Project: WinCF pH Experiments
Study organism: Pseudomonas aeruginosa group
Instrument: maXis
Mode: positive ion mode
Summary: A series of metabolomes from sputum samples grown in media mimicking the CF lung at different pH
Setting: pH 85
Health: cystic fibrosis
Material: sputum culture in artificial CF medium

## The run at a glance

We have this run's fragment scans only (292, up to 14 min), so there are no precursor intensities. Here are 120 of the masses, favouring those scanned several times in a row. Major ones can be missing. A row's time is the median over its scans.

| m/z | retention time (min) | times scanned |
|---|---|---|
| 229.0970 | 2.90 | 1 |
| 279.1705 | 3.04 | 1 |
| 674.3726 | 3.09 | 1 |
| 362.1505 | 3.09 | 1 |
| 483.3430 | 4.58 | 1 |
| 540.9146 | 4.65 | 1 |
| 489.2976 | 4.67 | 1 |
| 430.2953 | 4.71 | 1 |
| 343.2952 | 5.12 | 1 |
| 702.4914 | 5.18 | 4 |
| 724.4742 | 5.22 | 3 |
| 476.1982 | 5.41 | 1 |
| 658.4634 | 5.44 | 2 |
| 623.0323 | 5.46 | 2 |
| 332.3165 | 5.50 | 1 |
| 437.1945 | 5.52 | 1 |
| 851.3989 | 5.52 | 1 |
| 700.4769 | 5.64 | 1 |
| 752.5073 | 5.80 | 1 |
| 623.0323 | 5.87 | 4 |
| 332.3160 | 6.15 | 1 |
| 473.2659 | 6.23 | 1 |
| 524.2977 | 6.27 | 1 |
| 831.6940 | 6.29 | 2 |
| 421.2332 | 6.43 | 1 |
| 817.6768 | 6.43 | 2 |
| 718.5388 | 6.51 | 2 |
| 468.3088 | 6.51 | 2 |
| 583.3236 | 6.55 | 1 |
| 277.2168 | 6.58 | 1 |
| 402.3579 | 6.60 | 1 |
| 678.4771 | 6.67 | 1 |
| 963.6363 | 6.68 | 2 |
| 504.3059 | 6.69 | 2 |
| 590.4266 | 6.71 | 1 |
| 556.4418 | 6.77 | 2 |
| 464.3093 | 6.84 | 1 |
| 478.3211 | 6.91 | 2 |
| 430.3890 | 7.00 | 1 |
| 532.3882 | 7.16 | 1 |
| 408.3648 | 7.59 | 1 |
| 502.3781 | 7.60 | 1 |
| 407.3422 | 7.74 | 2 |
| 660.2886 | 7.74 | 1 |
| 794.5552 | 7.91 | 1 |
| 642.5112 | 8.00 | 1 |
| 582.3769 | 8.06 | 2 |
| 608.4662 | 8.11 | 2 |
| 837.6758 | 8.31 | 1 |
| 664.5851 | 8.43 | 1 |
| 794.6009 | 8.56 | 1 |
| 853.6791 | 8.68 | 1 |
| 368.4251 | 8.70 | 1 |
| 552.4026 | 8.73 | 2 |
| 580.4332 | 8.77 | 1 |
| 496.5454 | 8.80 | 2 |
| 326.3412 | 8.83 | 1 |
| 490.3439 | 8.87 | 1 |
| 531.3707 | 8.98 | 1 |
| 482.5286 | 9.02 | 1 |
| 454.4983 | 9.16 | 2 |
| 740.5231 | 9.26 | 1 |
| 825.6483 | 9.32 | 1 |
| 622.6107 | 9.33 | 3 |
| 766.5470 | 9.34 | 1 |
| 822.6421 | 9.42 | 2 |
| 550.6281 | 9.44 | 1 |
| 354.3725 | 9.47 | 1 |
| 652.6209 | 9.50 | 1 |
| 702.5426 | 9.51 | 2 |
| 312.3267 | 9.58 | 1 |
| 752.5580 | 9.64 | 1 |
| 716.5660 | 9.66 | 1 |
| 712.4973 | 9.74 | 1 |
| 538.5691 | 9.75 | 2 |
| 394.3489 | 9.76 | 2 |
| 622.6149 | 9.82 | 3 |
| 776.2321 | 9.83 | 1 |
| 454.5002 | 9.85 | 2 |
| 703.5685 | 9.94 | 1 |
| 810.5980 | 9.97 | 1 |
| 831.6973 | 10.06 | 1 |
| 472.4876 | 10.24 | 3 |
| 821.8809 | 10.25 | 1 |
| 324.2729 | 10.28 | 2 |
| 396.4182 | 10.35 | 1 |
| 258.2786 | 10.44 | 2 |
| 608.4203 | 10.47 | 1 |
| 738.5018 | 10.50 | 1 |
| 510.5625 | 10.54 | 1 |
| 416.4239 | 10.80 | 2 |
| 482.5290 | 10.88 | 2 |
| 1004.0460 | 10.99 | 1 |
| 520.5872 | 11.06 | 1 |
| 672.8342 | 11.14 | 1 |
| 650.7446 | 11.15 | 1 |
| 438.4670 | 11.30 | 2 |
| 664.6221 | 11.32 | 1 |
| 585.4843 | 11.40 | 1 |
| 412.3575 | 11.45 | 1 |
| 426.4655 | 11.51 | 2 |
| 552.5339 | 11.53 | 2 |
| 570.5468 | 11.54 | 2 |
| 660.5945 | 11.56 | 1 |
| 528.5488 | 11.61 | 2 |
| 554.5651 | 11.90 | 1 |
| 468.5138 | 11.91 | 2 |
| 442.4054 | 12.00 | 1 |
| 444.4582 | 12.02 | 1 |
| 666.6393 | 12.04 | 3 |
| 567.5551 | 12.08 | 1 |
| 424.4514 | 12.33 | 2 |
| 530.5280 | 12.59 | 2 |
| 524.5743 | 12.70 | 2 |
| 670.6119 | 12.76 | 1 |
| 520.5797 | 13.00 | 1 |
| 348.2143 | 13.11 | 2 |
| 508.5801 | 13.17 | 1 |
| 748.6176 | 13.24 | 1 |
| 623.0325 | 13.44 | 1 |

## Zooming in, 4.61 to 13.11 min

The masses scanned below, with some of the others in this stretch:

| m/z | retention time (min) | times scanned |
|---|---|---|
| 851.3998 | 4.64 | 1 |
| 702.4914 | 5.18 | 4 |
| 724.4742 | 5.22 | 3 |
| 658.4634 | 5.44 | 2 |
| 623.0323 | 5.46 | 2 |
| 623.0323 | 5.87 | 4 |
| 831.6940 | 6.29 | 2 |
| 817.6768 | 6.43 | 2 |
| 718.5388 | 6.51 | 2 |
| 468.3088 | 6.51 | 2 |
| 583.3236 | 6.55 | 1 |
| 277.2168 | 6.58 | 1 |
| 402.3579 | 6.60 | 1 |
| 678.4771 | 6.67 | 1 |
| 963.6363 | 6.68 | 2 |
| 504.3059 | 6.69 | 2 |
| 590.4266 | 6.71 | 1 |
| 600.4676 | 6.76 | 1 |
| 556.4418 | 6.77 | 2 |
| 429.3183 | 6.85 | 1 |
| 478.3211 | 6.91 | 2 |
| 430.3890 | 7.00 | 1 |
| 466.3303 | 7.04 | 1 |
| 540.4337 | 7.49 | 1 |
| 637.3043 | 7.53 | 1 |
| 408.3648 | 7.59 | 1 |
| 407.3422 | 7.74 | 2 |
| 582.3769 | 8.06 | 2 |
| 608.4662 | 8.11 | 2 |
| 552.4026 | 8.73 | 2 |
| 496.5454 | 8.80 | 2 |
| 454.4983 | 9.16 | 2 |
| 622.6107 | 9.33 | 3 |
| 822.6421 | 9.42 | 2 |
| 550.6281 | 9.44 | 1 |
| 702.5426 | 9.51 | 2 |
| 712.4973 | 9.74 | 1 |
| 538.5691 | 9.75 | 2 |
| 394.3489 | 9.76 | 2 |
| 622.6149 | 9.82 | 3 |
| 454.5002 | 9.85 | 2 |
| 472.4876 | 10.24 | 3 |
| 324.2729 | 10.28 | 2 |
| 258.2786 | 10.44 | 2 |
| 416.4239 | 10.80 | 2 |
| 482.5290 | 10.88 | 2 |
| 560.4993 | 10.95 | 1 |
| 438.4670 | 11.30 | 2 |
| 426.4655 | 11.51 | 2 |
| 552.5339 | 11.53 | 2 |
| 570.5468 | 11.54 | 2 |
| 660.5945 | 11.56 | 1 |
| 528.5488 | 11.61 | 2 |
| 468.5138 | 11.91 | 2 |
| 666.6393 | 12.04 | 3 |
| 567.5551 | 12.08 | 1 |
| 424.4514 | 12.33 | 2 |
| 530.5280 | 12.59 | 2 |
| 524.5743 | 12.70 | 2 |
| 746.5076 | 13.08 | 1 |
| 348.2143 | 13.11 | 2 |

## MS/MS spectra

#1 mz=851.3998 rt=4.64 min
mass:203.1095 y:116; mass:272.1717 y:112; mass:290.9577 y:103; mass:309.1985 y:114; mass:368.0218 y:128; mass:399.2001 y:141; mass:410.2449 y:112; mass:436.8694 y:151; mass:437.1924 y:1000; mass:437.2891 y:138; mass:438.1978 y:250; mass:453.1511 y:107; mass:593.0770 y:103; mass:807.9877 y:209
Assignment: Best ion formula, uncertain: C48H60NaO12+. This ion alone may not settle the call. Estimated probability 0.66.

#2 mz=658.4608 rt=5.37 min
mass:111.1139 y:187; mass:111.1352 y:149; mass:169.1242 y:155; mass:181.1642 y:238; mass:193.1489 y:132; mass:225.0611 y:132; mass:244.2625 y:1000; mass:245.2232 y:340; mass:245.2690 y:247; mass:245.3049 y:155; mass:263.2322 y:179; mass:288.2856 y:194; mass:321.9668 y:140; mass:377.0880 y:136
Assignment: No confident match or formula.

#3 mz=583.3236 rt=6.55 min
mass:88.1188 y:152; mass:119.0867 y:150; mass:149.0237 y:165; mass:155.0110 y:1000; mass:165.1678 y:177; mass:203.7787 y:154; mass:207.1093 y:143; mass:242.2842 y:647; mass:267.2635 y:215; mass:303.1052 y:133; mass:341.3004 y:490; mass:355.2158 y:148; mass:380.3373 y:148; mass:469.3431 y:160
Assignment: Best ion formula, uncertain: C27H52O11P+. This ion alone may not settle the call. Some main peaks are unassigned, so the spectrum may be mixed.

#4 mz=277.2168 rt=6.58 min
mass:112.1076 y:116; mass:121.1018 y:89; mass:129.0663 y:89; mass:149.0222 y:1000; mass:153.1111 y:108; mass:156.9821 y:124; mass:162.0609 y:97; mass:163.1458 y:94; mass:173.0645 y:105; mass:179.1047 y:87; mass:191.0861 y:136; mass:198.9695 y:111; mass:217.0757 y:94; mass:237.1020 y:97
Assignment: Best ion formula, uncertain: C18H29O2+. A better scan would help confirm this. Some main peaks are unassigned, so the spectrum may be mixed.

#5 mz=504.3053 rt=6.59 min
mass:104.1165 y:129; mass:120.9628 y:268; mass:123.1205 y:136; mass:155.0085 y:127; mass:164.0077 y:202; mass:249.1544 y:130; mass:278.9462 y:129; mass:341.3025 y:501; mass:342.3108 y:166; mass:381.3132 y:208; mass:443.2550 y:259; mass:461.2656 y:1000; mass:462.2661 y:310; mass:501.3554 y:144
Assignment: Tentatively the lipid LPE 18:0 (C23H48NO7P, [M+Na]+).

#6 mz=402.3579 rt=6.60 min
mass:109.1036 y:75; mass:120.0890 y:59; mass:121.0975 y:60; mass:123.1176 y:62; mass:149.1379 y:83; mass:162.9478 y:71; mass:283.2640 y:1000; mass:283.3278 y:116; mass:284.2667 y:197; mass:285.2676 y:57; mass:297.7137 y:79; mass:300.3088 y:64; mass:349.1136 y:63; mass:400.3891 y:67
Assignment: Best ion formula, uncertain: C23H48NO4+. Estimated probability 0.80.
Peaks:
  123.1176: C9H15+
  283.2640: C18H35O2+ loss of C5H13NO2

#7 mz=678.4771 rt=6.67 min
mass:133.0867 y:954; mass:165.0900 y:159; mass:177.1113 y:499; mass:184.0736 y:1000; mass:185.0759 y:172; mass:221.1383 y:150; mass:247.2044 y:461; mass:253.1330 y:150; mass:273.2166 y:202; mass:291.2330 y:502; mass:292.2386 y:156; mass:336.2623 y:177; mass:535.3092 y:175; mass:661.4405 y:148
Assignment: Fragments with one fitting formula: 133.0867 C6H13O3+. Commonly read as 133.0867 (polyethylene glycol unit), though other structures fit.

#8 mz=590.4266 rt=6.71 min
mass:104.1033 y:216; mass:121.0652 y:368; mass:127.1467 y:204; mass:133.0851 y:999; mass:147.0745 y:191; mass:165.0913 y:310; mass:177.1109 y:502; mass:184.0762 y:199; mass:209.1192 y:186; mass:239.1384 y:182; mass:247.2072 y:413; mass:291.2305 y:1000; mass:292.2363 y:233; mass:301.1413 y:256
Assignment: Likely formula C31H56O9 ([M+NH4]+, ion C31H60NO9+). Estimated probability 0.74.
Chance of each structure for C31H56O9 [M+NH4]+:
  45% CCCCCCCCCc1ccc(OCCOCCOCCOCCOCCOCCOCCOCCO)cc1
  6% CC(C)CCCCCCc1cccc(OCCOCCOCCOCCOCCOCCOCCOCCO)c1
  4% CCCCCCCCCc1ccccc1OCCOCCOCCOCCOCCOCCOCCOCCO
  45% other
Peaks:
  121.0652: C8H9O+
  165.0913: C10H13O2+
  184.0762: C12H10NO+
  209.1192: C15H15N+•
  291.2305: C19H31O2+
  301.1413: C18H21O4+

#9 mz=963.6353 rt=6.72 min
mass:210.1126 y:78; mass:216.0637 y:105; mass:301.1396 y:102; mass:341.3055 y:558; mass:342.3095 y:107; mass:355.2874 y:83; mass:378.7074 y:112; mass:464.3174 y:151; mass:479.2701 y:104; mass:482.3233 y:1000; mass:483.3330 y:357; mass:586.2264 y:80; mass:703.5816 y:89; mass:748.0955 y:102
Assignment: Comes out with scan 5, and together they fit one molecule, C23H48NO7P, as [M+Na]+ there and [2M+H]+ here. The ion is then C46H97N2O14P2+.
Peaks:
  210.1126: C11H16NO3+
  216.0637: C5H15NO6P+

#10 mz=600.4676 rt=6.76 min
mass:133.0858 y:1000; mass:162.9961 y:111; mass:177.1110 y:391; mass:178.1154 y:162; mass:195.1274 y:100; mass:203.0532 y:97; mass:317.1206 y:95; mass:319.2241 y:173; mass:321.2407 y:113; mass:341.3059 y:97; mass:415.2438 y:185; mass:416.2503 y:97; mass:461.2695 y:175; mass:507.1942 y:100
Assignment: [M+NH4]+ of C30H62O10; a weak lead is Polidocanol, CCCCCCCCCCCCOCCOCCOCCOCCOCCOCCOCCOCCOCCO or something close to it. Estimated probability 0.56. Likely class: Organooxygen compounds.
Peaks:
  133.0858: C6H13O3+
  177.1110: C8H17O4+
  321.2407: C20H33O3+
  416.2503: C17H38NO10+ loss of C13H28

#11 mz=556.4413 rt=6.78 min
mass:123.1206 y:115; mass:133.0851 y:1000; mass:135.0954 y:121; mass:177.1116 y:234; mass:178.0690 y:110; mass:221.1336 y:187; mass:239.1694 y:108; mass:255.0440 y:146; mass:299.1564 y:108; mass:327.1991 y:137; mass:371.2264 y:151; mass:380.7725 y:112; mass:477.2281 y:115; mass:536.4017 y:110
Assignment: Likely formula C28H58O9 ([M+NH4]+, ion C28H62NO9+). Estimated probability 0.90.
Chance of each structure for C28H58O9 [M+NH4]+:
  50% Octaethylene glycol monododecyl ether, CCCCCCCCCCCCOCCOCCOCCOCCOCCOCCOCCOCCO
  6% CCCCCCOCCOCCOCCOCCOCCOCCOCCOCCOCCCCCC
  6% CCCCCCCCCCCCC(O)COCCOCCOCCOCCOCCOCCOCCO
  38% other
Peaks:
  133.0851: C6H13O3+
  177.1116: C8H17O4+
  221.1336: C17H17+
  327.1991: C14H31O8+
  371.2264: C16H35O9+ loss of C12H27N

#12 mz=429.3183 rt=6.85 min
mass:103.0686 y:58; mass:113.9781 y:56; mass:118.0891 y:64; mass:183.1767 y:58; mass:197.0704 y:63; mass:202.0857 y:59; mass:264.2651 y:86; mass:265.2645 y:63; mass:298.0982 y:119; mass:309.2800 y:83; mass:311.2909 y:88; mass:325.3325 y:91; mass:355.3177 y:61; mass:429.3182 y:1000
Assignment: Best ion formula, uncertain: C22H46NaO6+. This ion alone may not settle the call.

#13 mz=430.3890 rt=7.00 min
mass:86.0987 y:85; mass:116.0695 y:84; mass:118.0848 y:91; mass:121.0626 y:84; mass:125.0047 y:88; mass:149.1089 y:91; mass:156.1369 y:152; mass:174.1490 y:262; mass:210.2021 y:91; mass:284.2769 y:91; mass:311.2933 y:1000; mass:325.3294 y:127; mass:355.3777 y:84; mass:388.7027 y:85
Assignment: Best ion formula, uncertain: C25H52NO4+. Estimated probability 0.81.
Peaks:
  116.0695: C5H10NO2+
  174.1490: C9H20NO2+
  311.2933: C20H39O2+ loss of C5H13NO2

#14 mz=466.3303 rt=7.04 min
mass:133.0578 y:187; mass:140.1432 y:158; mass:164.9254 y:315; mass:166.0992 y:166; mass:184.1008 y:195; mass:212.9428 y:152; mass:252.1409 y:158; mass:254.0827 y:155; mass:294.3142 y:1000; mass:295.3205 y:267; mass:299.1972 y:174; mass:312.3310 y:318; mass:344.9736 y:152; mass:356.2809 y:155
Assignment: Best ion formula, uncertain: C23H49NO6P+.

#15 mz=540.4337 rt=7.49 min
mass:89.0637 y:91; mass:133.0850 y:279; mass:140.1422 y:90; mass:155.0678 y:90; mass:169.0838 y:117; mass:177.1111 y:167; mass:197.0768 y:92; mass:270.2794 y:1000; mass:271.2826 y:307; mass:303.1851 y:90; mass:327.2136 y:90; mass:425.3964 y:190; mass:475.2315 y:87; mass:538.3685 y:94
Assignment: Fragments with one fitting formula: 140.1422 C9H18N+.

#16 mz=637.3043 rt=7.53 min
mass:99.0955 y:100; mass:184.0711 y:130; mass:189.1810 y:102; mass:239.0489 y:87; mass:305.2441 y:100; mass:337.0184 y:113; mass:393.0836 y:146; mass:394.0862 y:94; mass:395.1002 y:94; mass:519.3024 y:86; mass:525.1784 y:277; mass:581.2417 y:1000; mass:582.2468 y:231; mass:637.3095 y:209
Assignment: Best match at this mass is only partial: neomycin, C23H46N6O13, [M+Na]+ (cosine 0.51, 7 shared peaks). Neutral losses: C4H8 to 581.2417.

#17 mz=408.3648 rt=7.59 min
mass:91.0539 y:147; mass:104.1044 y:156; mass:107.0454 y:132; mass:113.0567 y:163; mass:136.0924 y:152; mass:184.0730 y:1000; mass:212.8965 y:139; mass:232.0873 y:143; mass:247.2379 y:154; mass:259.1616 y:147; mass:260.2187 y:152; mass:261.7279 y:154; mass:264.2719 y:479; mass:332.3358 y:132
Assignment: Fragments with one fitting formula: 91.0539 C7H7+.

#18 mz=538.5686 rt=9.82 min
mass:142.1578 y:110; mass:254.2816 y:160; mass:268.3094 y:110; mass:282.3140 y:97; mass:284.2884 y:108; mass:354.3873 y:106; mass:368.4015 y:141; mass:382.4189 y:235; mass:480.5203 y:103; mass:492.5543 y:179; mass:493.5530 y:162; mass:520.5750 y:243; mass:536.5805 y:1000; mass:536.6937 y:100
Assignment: Fragments with one fitting formula: 142.1578 C9H20N+.

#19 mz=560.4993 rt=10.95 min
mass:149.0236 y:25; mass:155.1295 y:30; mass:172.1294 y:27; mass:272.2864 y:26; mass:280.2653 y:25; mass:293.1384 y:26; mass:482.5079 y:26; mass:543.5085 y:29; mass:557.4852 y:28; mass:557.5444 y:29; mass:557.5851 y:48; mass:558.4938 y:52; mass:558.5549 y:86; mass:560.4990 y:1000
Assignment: No annotation.

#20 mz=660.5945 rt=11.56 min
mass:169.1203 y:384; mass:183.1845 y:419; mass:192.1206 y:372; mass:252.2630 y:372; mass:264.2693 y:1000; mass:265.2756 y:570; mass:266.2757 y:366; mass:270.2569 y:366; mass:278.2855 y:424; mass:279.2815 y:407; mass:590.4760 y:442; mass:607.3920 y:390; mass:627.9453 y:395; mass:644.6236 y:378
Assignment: Best ion formula, uncertain: C40H79NNaO4+. This ion alone may not settle the call.

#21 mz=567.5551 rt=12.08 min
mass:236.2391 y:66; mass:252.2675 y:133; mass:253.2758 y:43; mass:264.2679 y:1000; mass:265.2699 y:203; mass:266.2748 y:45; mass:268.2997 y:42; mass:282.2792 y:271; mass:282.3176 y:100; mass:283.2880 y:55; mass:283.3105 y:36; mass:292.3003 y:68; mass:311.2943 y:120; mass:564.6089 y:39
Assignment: Tentatively the lipid Cer 36:1;O2 (C36H71NO3, [M+H]+). What was isolated is the M+1 isotope of that ion. Estimated probability 0.58.

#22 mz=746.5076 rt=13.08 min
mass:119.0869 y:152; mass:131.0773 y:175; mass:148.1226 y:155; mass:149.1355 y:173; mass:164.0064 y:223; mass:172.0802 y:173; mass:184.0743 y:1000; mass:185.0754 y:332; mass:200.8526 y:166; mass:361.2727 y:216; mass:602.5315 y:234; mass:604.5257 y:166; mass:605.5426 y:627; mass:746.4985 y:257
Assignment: Best ion formula, uncertain: C43H73NO7P+. A better scan would help confirm this.

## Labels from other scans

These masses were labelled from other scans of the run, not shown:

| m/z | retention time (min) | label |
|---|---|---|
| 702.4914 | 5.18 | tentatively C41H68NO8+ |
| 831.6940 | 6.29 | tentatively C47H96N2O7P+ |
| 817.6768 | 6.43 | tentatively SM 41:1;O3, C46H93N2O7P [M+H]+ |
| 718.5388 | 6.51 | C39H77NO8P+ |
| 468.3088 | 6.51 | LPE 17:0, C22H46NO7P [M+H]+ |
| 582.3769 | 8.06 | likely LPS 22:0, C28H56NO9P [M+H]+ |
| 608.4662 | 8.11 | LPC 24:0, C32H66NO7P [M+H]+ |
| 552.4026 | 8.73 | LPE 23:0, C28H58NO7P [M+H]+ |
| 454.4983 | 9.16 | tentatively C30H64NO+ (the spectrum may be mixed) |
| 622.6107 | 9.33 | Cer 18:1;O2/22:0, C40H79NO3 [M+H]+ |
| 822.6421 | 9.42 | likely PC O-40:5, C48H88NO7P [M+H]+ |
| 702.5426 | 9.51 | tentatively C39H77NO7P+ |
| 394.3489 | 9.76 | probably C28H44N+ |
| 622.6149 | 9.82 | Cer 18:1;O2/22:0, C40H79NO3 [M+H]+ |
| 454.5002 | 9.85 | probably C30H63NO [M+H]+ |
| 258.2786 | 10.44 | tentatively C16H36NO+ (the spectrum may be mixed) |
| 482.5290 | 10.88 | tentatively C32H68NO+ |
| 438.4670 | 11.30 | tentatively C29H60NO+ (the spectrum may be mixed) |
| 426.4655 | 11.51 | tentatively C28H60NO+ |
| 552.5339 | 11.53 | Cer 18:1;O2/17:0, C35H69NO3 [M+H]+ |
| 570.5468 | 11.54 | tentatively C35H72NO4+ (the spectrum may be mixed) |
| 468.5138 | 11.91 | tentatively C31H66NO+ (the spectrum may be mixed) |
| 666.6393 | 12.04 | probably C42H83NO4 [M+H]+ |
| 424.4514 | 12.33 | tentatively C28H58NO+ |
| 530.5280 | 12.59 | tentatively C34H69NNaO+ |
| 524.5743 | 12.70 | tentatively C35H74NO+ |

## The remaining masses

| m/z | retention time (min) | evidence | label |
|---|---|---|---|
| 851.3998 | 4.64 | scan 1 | tentatively C48H60NaO12+ |
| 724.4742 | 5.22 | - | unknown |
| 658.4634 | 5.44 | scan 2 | unknown |
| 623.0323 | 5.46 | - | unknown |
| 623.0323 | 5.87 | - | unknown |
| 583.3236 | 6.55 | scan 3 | tentatively C27H52O11P+ (the spectrum may be mixed) |
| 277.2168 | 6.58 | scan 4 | tentatively C18H29O2+ (the spectrum may be mixed) |
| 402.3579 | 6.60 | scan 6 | tentatively C23H48NO4+ |
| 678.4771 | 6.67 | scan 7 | unknown |
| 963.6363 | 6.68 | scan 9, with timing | probably [2M+H]+ of the molecule that gives 504.3059 (tentatively LPE 18:0) |
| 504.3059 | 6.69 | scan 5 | tentatively LPE 18:0, C23H48NO7P [M+Na]+ |
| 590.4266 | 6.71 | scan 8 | probably C31H56O9 [M+NH4]+ |
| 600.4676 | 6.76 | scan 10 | tentatively Polidocanol or an isomer, C30H62O10 [M+NH4]+, usually a lab contaminant |
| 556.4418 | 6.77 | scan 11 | probably C28H58O9 [M+NH4]+ |
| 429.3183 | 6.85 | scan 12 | tentatively C22H46NaO6+ |
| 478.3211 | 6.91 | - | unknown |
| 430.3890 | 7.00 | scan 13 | tentatively C25H52NO4+ |
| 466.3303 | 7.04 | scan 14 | tentatively C23H49NO6P+ |
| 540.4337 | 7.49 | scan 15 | unknown |
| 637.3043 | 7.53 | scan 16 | unknown |
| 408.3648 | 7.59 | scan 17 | unknown |
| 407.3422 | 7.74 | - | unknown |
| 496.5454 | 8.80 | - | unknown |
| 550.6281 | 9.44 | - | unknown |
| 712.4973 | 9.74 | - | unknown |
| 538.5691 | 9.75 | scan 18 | unknown |
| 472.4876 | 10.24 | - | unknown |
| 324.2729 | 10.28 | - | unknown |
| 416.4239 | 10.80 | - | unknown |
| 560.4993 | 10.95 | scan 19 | unknown |
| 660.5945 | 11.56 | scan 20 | tentatively C40H79NNaO4+ |
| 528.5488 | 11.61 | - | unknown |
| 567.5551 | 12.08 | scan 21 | perhaps an isotope peak of C36H72NO3+ |
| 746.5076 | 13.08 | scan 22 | tentatively C43H73NO7P+ |
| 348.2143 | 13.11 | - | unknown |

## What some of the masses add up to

- At 6.69 min, 2 masses probably come from one molecule, tentatively LPE 18:0 (C23H48NO7P): 504.3059 [M+Na]+ and 963.6363 [2M+H]+.